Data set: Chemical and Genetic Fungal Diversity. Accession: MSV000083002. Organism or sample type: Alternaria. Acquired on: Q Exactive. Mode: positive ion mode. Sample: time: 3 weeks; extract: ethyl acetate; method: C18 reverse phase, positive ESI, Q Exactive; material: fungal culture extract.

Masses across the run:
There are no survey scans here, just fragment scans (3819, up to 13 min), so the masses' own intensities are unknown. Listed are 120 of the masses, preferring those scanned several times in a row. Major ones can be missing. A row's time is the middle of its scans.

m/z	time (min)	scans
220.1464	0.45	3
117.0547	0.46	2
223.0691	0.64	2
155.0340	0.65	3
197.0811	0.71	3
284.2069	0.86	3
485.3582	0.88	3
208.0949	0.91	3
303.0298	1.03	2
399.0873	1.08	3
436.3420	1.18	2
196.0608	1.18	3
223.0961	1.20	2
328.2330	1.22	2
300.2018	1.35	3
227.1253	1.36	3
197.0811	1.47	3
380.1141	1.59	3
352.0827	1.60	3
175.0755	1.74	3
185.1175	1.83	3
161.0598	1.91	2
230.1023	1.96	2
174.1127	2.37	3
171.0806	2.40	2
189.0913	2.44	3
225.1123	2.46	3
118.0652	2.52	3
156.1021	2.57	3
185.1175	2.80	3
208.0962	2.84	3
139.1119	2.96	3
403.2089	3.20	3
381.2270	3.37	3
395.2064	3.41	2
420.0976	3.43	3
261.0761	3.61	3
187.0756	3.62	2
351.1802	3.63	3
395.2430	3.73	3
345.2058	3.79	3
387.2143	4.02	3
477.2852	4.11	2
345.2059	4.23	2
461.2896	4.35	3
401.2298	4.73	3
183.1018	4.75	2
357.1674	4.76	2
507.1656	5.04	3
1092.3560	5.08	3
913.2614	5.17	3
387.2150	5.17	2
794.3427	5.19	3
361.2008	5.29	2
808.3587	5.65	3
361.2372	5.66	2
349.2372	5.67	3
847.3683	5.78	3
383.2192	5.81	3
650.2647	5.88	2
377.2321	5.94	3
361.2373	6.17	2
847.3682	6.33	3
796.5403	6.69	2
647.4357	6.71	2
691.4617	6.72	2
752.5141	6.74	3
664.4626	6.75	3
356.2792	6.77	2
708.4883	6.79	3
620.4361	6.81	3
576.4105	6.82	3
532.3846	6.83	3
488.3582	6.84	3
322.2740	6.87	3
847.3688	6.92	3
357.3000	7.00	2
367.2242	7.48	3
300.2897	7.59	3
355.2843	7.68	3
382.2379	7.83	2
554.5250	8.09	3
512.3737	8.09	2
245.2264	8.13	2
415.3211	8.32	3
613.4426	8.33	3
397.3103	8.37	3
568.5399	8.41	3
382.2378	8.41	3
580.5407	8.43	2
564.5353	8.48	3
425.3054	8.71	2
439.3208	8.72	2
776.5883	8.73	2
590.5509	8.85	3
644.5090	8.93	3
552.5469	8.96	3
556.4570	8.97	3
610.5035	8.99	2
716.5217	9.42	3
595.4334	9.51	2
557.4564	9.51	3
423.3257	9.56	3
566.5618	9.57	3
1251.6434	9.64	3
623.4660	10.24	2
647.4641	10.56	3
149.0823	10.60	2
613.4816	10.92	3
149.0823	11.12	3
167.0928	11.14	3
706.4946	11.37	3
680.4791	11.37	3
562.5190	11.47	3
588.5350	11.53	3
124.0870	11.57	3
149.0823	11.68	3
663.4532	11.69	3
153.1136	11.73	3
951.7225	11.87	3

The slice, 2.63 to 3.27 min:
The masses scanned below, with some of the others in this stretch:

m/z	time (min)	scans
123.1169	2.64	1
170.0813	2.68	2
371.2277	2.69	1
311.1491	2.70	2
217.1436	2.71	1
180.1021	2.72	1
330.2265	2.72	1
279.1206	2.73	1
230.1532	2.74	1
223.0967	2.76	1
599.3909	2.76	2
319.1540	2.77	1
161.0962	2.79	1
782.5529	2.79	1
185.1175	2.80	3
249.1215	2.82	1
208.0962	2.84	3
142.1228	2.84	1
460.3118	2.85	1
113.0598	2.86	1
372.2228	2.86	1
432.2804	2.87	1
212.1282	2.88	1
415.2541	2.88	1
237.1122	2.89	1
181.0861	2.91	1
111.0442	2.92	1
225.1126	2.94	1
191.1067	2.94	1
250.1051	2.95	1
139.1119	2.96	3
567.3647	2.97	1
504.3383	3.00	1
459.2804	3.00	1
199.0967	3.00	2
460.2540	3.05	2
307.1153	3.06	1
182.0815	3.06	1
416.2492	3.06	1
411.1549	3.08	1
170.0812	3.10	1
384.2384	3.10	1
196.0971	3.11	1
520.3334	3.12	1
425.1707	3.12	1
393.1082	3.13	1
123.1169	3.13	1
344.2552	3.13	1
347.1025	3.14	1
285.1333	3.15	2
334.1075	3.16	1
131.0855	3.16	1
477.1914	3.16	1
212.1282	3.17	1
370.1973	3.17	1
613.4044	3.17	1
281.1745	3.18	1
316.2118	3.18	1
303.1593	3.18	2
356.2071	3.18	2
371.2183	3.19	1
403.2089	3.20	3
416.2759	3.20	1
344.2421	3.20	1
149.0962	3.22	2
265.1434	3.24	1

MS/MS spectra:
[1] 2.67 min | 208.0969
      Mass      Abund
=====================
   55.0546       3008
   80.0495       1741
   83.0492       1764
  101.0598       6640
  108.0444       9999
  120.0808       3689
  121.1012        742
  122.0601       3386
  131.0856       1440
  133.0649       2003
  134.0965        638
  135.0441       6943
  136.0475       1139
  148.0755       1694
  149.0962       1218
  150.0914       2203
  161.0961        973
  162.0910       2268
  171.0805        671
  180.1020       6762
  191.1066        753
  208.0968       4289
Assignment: The ion is C11H14NO3+.
Peak assignments: 55.0546 = C4H7+; 80.0495 = C5H6N+; 83.0492 = C5H7O+; 101.0598 = C5H9O2+; 108.0444 = C6H6NO+; 120.0808 = C8H10N+ (loss of C3H4O3); 122.0601 = C7H8NO+ (loss of C4H6O2); 131.0856 = C10H11+ (loss of CH3NO3); 133.0649 = C9H9O+ (loss of C2H5NO2); 134.0965 = C9H12N+ (loss of C2H2O3); 135.0441 = C8H7O2+ (loss of C3H7NO); 148.0755 = C9H10NO+ (loss of C2H4O2); 149.0962 = C10H13O+ (loss of CHNO2); 150.0914 = C9H12NO+ (loss of C2H2O2); 162.0910 = C10H12NO+ (loss of CH2O2); 180.1020 = C10H14NO2+ (loss of CO); 208.0968 = C11H14NO3+ precursor

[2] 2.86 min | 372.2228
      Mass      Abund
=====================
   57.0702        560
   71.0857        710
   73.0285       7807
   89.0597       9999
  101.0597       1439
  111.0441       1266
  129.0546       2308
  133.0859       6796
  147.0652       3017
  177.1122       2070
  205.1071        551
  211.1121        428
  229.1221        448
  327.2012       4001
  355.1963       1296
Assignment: Likely formula C15H30O9 ([M+NH4]+, ion C15H34NO9+).
Peak assignments: 57.0702 = C4H9+; 71.0857 = C5H11+; 73.0285 = C3H5O2+; 89.0597 = C4H9O2+; 101.0597 = C5H9O2+; 111.0441 = C6H7O2+; 129.0546 = C6H9O3+; 133.0859 = C6H13O3+; 147.0652 = C6H11O4+; 177.1122 = C8H17O4+; 327.2012 = C14H31O8+ (loss of CH3NO); 355.1963 = C15H31O9+ (loss of NH3)
Chance of each structure for C15H30O9 [M+NH4]+: O=COCCOCCOCCOCCOCCOCCOCCO (in silico), p=0.22; O=C(O)CCOCCOCCOCCOCCOCCOCCO, p=0.05; not listed, p=0.73

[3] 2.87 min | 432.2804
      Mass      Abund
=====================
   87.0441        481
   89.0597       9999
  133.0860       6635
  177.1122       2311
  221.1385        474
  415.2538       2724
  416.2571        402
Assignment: [M+NH4]+ of C18H38O10, probably Nonaethylene glycol, OCCOCCOCCOCCOCCOCCOCCOCCOCCO. Class: Organooxygen compounds.
Peak assignments: 87.0441 = C4H7O2+; 89.0597 = C4H9O2+ from *CCOCCO; 133.0860 = C6H13O3+ from *CCOCCOCCO; 177.1122 = C8H17O4+ from *CCOCCOCCOCCO; 221.1385 = C10H21O5+ from *CCOCCOCCOCCOCCO; 415.2538 = C18H39O10+ (loss of NH3)
Chance of each structure for C18H38O10 [M+NH4]+: Nonaethylene glycol, OCCOCCOCCOCCOCCOCCOCCOCCOCCO, p=0.88; not listed, p=0.12

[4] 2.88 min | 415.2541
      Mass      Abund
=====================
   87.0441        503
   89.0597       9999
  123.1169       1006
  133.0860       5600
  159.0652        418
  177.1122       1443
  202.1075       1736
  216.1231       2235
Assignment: Appears at about the same time as scan 3, and together they fit one molecule, C18H38O10, as [M+NH4]+ there and [M+H]+ here. Formula C18H38O10, ion [M+H]+. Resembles Nonaethylene glycol (O(CCO)CCOCCOCCOCCOCCOCCOCCOCCO) but not peak for peak; possibly an isomer.
Peak assignments: 87.0441 = C4H7O2+; 89.0597 = C4H9O2+; 133.0860 = C6H13O3+; 177.1122 = C8H17O4+

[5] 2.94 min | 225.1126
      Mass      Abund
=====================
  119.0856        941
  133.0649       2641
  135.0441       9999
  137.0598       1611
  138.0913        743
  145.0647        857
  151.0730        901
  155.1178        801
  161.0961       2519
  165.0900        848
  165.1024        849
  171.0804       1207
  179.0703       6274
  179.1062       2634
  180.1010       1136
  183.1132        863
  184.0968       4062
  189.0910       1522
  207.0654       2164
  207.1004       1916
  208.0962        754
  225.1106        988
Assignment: Likely formula C12H16O4 ([M+H]+, ion C12H17O4+).
Peak assignments: 119.0856 = C9H11+; 133.0649 = C9H9O+ (loss of C3H8O3); 135.0441 = C8H7O2+ (loss of C4H10O2); 137.0598 = C8H9O2+ (loss of C4H8O2); 145.0647 = C10H9O+; 161.0961 = C11H13O+ (loss of CH2O2 + H2O); 171.0804 = C12H11O+ (loss of 3 H2O); 179.0703 = C10H11O3+ (loss of C2H6O); 179.1062 = C11H15O2+ (loss of CH2O2); 189.0910 = C12H13O2+ (loss of 2 H2O); 225.1106 = C12H17O4+ precursor

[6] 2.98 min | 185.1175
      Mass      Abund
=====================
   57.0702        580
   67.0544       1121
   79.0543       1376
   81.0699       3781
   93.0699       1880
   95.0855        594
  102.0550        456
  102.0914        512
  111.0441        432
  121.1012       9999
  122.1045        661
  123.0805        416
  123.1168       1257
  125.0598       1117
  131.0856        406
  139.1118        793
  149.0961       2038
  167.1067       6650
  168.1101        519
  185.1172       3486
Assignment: Likely formula C10H16O3 ([M+H]+, ion C10H17O3+).
Peak assignments: 57.0702 = C4H9+; 67.0544 = C5H7+; 79.0543 = C6H7+; 81.0699 = C6H9+; 93.0699 = C7H9+ (loss of C3H8O3); 95.0855 = C7H11+ (loss of C3H6O3); 111.0441 = C6H7O2+ (loss of C4H10O); 123.0805 = C8H11O+ (loss of C2H6O2); 123.1168 = C9H15+ (loss of CH2O3); 125.0598 = C7H9O2+ (loss of C3H8O); 131.0856 = C10H11+ (loss of 3 H2O); 139.1118 = C9H15O+ (loss of CH2O2); 149.0961 = C10H13O+ (loss of 2 H2O); 167.1067 = C10H15O2+ (loss of H2O); 185.1172 = C10H17O3+ precursor

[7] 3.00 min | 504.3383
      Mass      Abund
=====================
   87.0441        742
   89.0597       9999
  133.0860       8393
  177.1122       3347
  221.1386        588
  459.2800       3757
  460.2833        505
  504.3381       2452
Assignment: Tentatively CCOCCOCCOCCOCCOCCOCCOCCOCCOCCOCCO (C22H46O11, [M+NH4]+). Class: Organooxygen compounds.
Peak assignments: 87.0441 = C4H7O2+; 89.0597 = C4H9O2+; 133.0860 = C6H13O3+; 177.1122 = C8H17O4+; 221.1386 = C10H21O5+; 459.2800 = C20H43O11+ (loss of C2H7N); 504.3381 = C22H50NO11+ precursor
Chance of each structure for C22H46O11 [M+NH4]+: CCOCCOCCOCCOCCOCCOCCOCCOCCOCCOCCO, p=0.64; OCCOCCOCCOCCOCCCCOCCOCCOCCOCCOCCO, p=0.03; not listed, p=0.33

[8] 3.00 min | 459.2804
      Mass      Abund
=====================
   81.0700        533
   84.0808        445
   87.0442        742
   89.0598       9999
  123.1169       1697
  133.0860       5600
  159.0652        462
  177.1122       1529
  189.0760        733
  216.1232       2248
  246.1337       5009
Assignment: [M+H]+ of C20H42O11, probably decaethylene glycol, OCCOCCOCCOCCOCCOCCOCCOCCOCCOCCO. Class: Organooxygen compounds.
Peak assignments: 81.0700 = C6H9+; 87.0442 = C4H7O2+; 89.0598 = C4H9O2+ from *CCOCCO; 123.1169 = C9H15+; 133.0860 = C6H13O3+ from *CCOCCOCCO; 159.0652 = C7H11O4+; 177.1122 = C8H17O4+ from *CCOCCOCCOCCO; 189.0760 = C8H13O5+
Chance of each structure for C20H42O11 [M+H]+: decaethylene glycol, OCCOCCOCCOCCOCCOCCOCCOCCOCCOCCO, p=0.76; not listed, p=0.24

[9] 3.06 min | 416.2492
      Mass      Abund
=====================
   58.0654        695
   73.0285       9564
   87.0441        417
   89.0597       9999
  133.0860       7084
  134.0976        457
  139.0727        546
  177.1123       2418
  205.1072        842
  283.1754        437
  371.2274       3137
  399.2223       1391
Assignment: Likely formula C17H34O10 ([M+NH4]+, ion C17H38NO10+). Class: Carboxylic acids and derivatives.
Peak assignments: 73.0285 = C3H5O2+; 87.0441 = C4H7O2+; 89.0597 = C4H9O2+; 133.0860 = C6H13O3+; 177.1123 = C8H17O4+; 205.1072 = C9H17O5+; 283.1754 = C12H27O7+; 371.2274 = C16H35O9+ (loss of CH3NO); 399.2223 = C17H35O10+ (loss of NH3)
Chance of each structure for C17H34O10 [M+NH4]+: O=COCCOCCOCCOCCOCCOCCOCCOCCO (in silico), p=0.21; not listed, p=0.79

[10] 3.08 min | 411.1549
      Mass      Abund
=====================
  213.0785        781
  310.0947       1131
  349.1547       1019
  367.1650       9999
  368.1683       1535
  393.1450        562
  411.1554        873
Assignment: Likely formula C22H22N2O6 ([M+H]+, ion C22H23N2O6+).
Peak assignments: 310.0947 = C17H14N2O4+•; 349.1547 = C21H21N2O3+ (loss of CH2O3); 367.1650 = C21H23N2O4+ (loss of CO2); 393.1450 = C22H21N2O5+ (loss of H2O); 411.1554 = C22H23N2O6+ precursor

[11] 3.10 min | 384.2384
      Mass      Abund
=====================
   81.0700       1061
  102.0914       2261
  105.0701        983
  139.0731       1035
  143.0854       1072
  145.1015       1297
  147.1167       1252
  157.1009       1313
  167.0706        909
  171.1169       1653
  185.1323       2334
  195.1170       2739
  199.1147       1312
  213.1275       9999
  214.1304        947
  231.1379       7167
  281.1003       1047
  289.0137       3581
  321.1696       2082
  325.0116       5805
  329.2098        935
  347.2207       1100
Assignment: Small ions: 171.1169 C13H15+, 167.0706 C9H11O3+, 157.1009 C12H13+, 147.1167 C11H15+, 145.1015 C11H13+, 143.0854 C11H11+, 105.0701 C8H9+, 102.0914 C5H12NO+, 81.0700 C6H9+.

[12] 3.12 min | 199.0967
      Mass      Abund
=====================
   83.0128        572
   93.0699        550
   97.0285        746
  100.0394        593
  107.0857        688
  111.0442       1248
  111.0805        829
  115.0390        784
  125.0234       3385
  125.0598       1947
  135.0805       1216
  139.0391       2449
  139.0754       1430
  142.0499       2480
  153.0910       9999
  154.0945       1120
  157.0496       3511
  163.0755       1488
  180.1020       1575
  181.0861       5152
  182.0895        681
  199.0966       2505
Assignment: Likely formula C10H14O4 ([M+H]+, ion C10H15O4+).
Peak assignments: 83.0128 = C4H3O2+; 93.0699 = C7H9+; 97.0285 = C5H5O2+; 107.0857 = C8H11+ (loss of C2H4O4); 111.0442 = C6H7O2+ (loss of C4H8O2); 111.0805 = C7H11O+ (loss of C3H4O3); 115.0390 = C5H7O3+ (loss of C5H8O); 125.0234 = C6H5O3+ (loss of C4H10O); 125.0598 = C7H9O2+ (loss of C3H6O2); 135.0805 = C9H11O+ (loss of CH2O2 + H2O); 139.0391 = C7H7O3+ (loss of C3H8O); 139.0754 = C8H11O2+ (loss of C2H4O2); 153.0910 = C9H13O2+ (loss of CH2O2); 157.0496 = C7H9O4+ (loss of C3H6); 163.0755 = C10H11O2+ (loss of 2 H2O); 181.0861 = C10H13O3+ (loss of H2O); 199.0966 = C10H15O4+ precursor

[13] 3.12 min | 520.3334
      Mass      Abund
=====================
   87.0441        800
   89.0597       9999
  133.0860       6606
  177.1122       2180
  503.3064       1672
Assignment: Putatively undecaethylene glycol (C22H46O12, [M+NH4]+): OCCOCCOCCOCCOCCOCCOCCOCCOCCOCCOCCO A positional isomer or stereoisomer could give the same spectrum.
Peak assignments: 87.0441 = C4H7O2+; 89.0597 = C4H9O2+ from *CCOCCO; 133.0860 = C6H13O3+ from *CCOCCOCCO; 177.1122 = C8H17O4+ from *CCOCCOCCOCCO; 503.3064 = C22H47O12+ (loss of NH3)

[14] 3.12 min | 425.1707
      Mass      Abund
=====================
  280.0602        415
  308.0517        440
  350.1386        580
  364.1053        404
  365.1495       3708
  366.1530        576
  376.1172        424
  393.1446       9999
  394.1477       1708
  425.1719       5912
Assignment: Likely formula C23H24N2O6 ([M+H]+, ion C23H25N2O6+).
Peak assignments: 280.0602 = C16H10NO4+; 350.1386 = C21H20NO4+ (loss of C2H5NO2); 365.1495 = C21H21N2O4+ (loss of C2H4O2); 376.1172 = C22H18NO5+; 393.1446 = C22H21N2O5+ (loss of CH4O); 425.1719 = C23H25N2O6+ precursor

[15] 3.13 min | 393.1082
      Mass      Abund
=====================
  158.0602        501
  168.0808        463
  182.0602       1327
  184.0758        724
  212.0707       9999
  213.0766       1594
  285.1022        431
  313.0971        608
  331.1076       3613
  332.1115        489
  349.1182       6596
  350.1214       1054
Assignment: Best ion formula, uncertain: C21H17N2O6+.
Peak assignments: 158.0602 = C10H8NO+; 168.0808 = C12H10N+; 182.0602 = C12H8NO+; 184.0758 = C12H10NO+; 212.0707 = C13H10NO2+; 285.1022 = C19H13N2O+; 313.0971 = C20H13N2O2+ (loss of CH4O4); 331.1076 = C20H15N2O3+ (loss of CH2O3); 349.1182 = C20H17N2O4+ (loss of CO2)

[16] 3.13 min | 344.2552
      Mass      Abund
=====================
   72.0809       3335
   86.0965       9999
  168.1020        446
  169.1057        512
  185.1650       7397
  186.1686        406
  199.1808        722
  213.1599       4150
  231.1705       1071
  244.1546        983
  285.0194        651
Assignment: Likely formula C17H33N3O4 ([M+H]+, ion C17H34N3O4+). Class: Polypeptides.
Peak assignments: 72.0809 = C4H10N+; 86.0965 = C5H12N+; 168.1020 = C9H14NO2+; 185.1650 = C10H21N2O+; 199.1808 = C11H23N2O+; 213.1599 = C11H21N2O2+; 231.1705 = C11H23N2O3+; 244.1546 = C12H22NO4+
Chance of each structure for C17H33N3O4 [M+H]+: Val-Ile-Ile, CCC(C)C(NC(=O)C(NC(=O)C(N)C(C)C)C(C)CC)C(=O)O, p=0.06; Val-Ile-Leu, CCC(C)C(NC(=O)C(N)C(C)C)C(=O)NC(CC(C)C)C(=O)O, p=0.04; Val-Leu-Ile, CCC(C)C(NC(=O)C(CC(C)C)NC(=O)C(N)C(C)C)C(=O)O, p=0.03; not listed, p=0.87

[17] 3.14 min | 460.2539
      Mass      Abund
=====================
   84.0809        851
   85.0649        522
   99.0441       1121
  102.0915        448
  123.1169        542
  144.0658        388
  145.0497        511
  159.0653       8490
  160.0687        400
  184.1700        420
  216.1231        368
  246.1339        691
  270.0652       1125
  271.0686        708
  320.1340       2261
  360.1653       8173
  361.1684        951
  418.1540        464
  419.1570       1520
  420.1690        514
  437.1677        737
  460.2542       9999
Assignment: Likely formula C22H37NO9 ([M+H]+, ion C22H38NO9+).
Peak assignments: 84.0809 = C5H10N+; 85.0649 = C5H9O+; 99.0441 = C5H7O2+; 102.0915 = C5H12NO+; 123.1169 = C9H15+; 144.0658 = C6H10NO3+; 145.0497 = C6H9O4+; 159.0653 = C7H11O4+; 184.1700 = C11H22NO+; 216.1231 = C10H18NO4+; 246.1339 = C11H20NO5+; 320.1340 = C13H22NO8+; 360.1653 = C16H26NO8+; 460.2542 = C22H38NO9+ precursor
Chance of each structure for C22H37NO9 [M+H]+: COC(=O)CCC(=O)OCCOC(=O)CCC(=O)OCCN1C(C)(C)CC(O)CC1(C)C (in silico), p=0.18; not listed, p=0.82

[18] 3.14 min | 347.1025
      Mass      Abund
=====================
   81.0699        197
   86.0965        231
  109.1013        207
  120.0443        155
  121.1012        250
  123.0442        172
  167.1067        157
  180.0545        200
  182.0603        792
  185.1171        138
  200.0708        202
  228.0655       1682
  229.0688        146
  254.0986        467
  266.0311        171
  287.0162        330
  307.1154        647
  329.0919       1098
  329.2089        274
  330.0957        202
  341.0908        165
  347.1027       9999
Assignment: The ion is C20H15N2O4+.
Peak assignments: 120.0443 = C7H6NO+; 123.0442 = C7H7O2+; 182.0603 = C12H8NO+; 200.0708 = C12H10NO2+; 228.0655 = C13H10NO3+; 329.0919 = C20H13N2O3+ (loss of H2O); 347.1027 = C20H15N2O4+ precursor

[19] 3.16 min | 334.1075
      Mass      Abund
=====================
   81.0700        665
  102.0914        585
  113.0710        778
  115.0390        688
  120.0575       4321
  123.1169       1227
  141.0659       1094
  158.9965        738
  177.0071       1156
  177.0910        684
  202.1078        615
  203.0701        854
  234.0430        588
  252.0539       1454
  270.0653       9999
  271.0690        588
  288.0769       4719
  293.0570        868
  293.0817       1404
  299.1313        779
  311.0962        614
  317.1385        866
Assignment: Small ions: 141.0659 C6H9N2O2+, 123.1169 C9H15+, 115.0390 C5H7O3+, 113.0710 C5H9N2O+, 102.0914 C5H12NO+, 81.0700 C6H9+.

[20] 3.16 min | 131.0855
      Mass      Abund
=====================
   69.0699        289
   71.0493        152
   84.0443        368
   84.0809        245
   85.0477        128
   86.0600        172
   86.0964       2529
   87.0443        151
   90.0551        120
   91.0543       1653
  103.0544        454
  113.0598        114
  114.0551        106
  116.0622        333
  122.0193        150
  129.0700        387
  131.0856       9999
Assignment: Neutral losses: C2H4 to 103.0544. Small ions: 129.0700 C10H9+, 103.0544 C8H7+, 91.0543 C7H7+. Often a marker: 91.0543 (benzyl or tropylium); isomers are possible.

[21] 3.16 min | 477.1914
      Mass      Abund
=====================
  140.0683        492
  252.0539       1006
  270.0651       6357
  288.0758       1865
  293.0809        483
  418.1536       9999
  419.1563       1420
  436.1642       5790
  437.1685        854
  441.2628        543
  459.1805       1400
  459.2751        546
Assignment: Neutral losses: H2O to 459.1805.

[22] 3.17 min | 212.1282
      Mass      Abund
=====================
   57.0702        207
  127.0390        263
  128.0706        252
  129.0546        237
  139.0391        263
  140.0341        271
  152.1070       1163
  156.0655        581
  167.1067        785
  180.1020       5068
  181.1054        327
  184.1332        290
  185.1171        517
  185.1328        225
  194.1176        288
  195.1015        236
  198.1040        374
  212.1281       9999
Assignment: The ion is C11H18NO3+.
Peak assignments: 57.0702 = C4H9+; 127.0390 = C6H7O3+ (loss of C5H11N); 128.0706 = C6H10NO2+ (loss of C5H8O); 129.0546 = C6H9O3+ (loss of C5H9N); 139.0391 = C7H7O3+ (loss of C4H11N); 140.0341 = C6H6NO3+ (loss of C5H12); 152.1070 = C9H14NO+ (loss of C2H4O2); 156.0655 = C7H10NO3+ (loss of C4H8); 167.1067 = C10H15O2+ (loss of CH3NO); 180.1020 = C10H14NO2+ (loss of CH4O); 184.1332 = C10H18NO2+ (loss of CO); 185.1171 = C10H17O3+ (loss of HCN); 194.1176 = C11H16NO2+ (loss of H2O); 195.1015 = C11H15O3+ (loss of NH3); 212.1281 = C11H18NO3+ precursor

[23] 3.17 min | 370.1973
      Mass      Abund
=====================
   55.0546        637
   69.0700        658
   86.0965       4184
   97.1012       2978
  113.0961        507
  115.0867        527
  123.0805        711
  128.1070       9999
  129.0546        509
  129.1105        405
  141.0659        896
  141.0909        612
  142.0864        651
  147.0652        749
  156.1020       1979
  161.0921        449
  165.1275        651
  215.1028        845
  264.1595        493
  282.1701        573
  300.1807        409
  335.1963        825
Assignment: Likely formula C17H27N3O6 ([M+H]+, ion C17H28N3O6+). Class: Carboxylic acids and derivatives.
Peak assignments: 55.0546 = C4H7+; 69.0700 = C5H9+; 86.0965 = C5H12N+; 97.1012 = C7H13+; 113.0961 = C7H13O+; 115.0867 = C5H11N2O+; 123.0805 = C8H11O+; 128.1070 = C7H14NO+; 129.0546 = C6H9O3+; 141.0659 = C6H9N2O2+; 141.0909 = C8H13O2+; 142.0864 = C7H12NO2+; 147.0652 = C6H11O4+; 156.1020 = C8H14NO2+; 161.0921 = C6H13N2O3+; 165.1275 = C11H17O+; 215.1028 = C9H15N2O4+; 264.1595 = C15H22NO3+; 282.1701 = C15H24NO4+ (loss of C2H4N2O2); 300.1807 = C15H26NO5+ (loss of C2H2N2O)

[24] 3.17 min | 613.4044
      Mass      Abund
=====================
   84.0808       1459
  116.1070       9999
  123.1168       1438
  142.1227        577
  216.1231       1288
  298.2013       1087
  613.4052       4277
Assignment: Likely formula C32H56N2O9 ([M+H]+, ion C32H57N2O9+).
Peak assignments: 84.0808 = C5H10N+; 116.1070 = C6H14NO+; 123.1168 = C9H15+; 142.1227 = C8H16NO+; 216.1231 = C10H18NO4+; 298.2013 = C16H28NO4+; 613.4052 = C32H57N2O9+ precursor

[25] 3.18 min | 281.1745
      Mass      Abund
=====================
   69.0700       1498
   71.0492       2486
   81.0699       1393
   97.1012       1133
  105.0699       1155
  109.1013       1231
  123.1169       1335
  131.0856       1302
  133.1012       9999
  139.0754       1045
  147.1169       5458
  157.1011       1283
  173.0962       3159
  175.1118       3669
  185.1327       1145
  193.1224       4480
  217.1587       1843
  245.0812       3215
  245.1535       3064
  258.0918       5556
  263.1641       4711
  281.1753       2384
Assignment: Likely formula C16H24O4 ([M+H]+, ion C16H25O4+).
Peak assignments: 69.0700 = C5H9+; 71.0492 = C4H7O+; 81.0699 = C6H9+; 97.1012 = C7H13+; 105.0699 = C8H9+; 109.1013 = C8H13+; 123.1169 = C9H15+; 131.0856 = C10H11+; 133.1012 = C10H13+; 139.0754 = C8H11O2+; 147.1169 = C11H15+; 175.1118 = C12H15O+; 185.1327 = C14H17+; 193.1224 = C12H17O2+ (loss of C4H8O2); 217.1587 = C15H21O+ (loss of CH2O2 + H2O); 245.1535 = C16H21O2+ (loss of 2 H2O); 263.1641 = C16H23O3+ (loss of H2O); 281.1753 = C16H25O4+ precursor
Chance of each structure for C16H24O4 [M+H]+: CC1CCCC=CC2CC(O)CC2C(O)C=CC(=O)O1, p=0.12; not listed, p=0.88

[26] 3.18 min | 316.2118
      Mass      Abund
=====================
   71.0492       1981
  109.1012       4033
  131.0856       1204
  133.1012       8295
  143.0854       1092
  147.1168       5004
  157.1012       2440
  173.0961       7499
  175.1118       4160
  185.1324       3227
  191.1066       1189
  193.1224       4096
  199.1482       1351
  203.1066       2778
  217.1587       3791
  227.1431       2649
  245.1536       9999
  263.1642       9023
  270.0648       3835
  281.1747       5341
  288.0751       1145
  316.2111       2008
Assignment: Likely formula C16H26O5 ([M+NH4]+, ion C16H30NO5+).
Peak assignments: 71.0492 = C4H7O+; 109.1012 = C8H13+; 131.0856 = C10H11+; 133.1012 = C10H13+; 143.0854 = C11H11+; 147.1168 = C11H15+; 157.1012 = C12H13+; 173.0961 = C12H13O+; 185.1324 = C14H17+; 199.1482 = C15H19+; 203.1066 = C13H15O2+; 217.1587 = C15H21O+; 227.1431 = C16H19O+; 245.1536 = C16H21O2+; 263.1642 = C16H23O3+ (loss of 2 H2O + NH3); 281.1747 = C16H25O4+ (loss of H2O + NH3); 316.2111 = C16H30NO5+ precursor

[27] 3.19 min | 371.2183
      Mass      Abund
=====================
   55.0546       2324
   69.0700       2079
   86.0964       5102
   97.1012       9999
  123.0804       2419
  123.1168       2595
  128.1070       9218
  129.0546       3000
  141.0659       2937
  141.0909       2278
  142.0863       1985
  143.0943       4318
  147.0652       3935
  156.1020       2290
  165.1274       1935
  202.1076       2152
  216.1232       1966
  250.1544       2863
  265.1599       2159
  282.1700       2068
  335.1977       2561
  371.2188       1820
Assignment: Best ion formula, uncertain: C18H31N2O6+. Another ion of the same compound would help confirm this.
Peak assignments: 55.0546 = C4H7+; 69.0700 = C5H9+; 86.0964 = C5H12N+; 97.1012 = C7H13+; 123.0804 = C8H11O+; 123.1168 = C9H15+; 128.1070 = C7H14NO+; 129.0546 = C6H9O3+; 141.0659 = C6H9N2O2+; 141.0909 = C8H13O2+; 142.0863 = C7H12NO2+; 147.0652 = C6H11O4+; 156.1020 = C8H14NO2+; 165.1274 = C11H17O+; 202.1076 = C9H16NO4+; 216.1232 = C10H18NO4+; 282.1700 = C15H24NO4+ (loss of C3H7NO2); 335.1977 = C18H27N2O4+ (loss of 2 H2O); 371.2188 = C18H31N2O6+ precursor

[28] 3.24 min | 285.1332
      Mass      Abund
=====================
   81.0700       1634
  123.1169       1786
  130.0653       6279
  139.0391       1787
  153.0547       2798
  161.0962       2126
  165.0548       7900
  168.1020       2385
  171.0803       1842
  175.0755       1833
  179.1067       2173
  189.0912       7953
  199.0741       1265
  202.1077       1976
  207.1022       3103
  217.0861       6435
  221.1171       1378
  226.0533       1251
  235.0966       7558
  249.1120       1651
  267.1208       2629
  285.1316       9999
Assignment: Neutral losses: 2 H2O to 249.1120, CH2O2 + H2O to 221.1171. Small ions: 153.0547 C8H9O3+, 139.0391 C7H7O3+, 130.0653 C9H8N+, 123.1169 C9H15+, 81.0700 C6H9+. Often a marker: 130.0653 (indole methylene); isomers are possible.

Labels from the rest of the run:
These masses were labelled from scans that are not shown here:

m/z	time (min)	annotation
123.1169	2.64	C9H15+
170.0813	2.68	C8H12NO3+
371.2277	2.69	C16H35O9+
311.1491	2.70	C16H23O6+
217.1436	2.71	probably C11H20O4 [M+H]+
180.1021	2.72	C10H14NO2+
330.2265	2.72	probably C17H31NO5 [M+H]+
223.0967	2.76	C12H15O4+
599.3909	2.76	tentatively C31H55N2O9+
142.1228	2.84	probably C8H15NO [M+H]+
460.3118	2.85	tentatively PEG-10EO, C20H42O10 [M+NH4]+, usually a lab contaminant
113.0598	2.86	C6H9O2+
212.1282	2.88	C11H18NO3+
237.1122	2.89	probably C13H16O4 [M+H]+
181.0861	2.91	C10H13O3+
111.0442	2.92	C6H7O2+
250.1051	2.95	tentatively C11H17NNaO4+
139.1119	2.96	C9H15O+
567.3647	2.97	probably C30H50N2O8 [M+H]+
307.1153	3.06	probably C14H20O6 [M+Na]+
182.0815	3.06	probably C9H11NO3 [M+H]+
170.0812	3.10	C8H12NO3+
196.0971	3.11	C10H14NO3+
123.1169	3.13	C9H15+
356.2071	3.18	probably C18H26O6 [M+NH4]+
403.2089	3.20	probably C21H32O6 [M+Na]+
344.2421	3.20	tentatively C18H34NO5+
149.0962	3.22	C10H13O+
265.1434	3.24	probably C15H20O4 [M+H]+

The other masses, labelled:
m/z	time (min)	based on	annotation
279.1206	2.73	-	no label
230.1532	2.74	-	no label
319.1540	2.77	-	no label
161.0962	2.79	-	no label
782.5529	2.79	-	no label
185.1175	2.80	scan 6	probably C10H16O3 [M+H]+
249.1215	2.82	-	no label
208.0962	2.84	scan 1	C11H14NO3+
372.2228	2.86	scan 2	probably C15H30O9 [M+NH4]+
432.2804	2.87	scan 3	likely Nonaethylene glycol, C18H38O10 [M+NH4]+, usually a lab contaminant
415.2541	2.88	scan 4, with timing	probably [M+H]+ of the molecule that gives 432.2804 (likely Nonaethylene glycol), usually a lab contaminant
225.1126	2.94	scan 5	probably C12H16O4 [M+H]+
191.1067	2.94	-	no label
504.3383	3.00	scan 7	tentatively CCOCCOCCOCCOCCOCCOCCOCCOCCOCCOCCO, C22H46O11 [M+NH4]+, usually a lab contaminant
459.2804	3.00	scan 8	likely decaethylene glycol, C20H42O11 [M+H]+, usually a lab contaminant
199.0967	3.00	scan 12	probably C10H14O4 [M+H]+
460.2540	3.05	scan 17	probably C22H37NO9 [M+H]+
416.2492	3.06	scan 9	probably C17H34O10 [M+NH4]+
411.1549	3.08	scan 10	probably C22H22N2O6 [M+H]+
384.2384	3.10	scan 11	no label
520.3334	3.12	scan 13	putatively undecaethylene glycol, C22H46O12 [M+NH4]+, usually a lab contaminant
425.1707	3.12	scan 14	probably C23H24N2O6 [M+H]+
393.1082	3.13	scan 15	tentatively C21H17N2O6+
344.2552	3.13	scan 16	probably C17H33N3O4 [M+H]+
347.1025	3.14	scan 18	C20H15N2O4+
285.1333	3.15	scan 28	no label
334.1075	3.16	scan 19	no label
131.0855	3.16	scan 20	no label
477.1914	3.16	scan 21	no label
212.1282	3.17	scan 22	C11H18NO3+
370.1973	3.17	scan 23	probably C17H27N3O6 [M+H]+
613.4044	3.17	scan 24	probably C32H56N2O9 [M+H]+
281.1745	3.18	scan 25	probably C16H24O4 [M+H]+
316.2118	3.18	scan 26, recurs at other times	probably C16H26O5 [M+NH4]+ (perhaps background, or a peak's tail)
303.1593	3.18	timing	probably [M+H-2H2O]+ of the molecule that gives 356.2071 (C18H26O6)
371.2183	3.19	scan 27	tentatively C18H31N2O6+
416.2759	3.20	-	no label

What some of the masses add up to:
- At 2.87 min, 2 masses probably come from one molecule, likely Nonaethylene glycol (C18H38O10), usually a lab contaminant: 432.2804 [M+NH4]+ and 415.2541 [M+H]+.
- At 3.18 min, 2 masses probably come from one molecule, C18H26O6: 356.2071 [M+NH4]+ and 303.1593 [M+H-2H2O]+.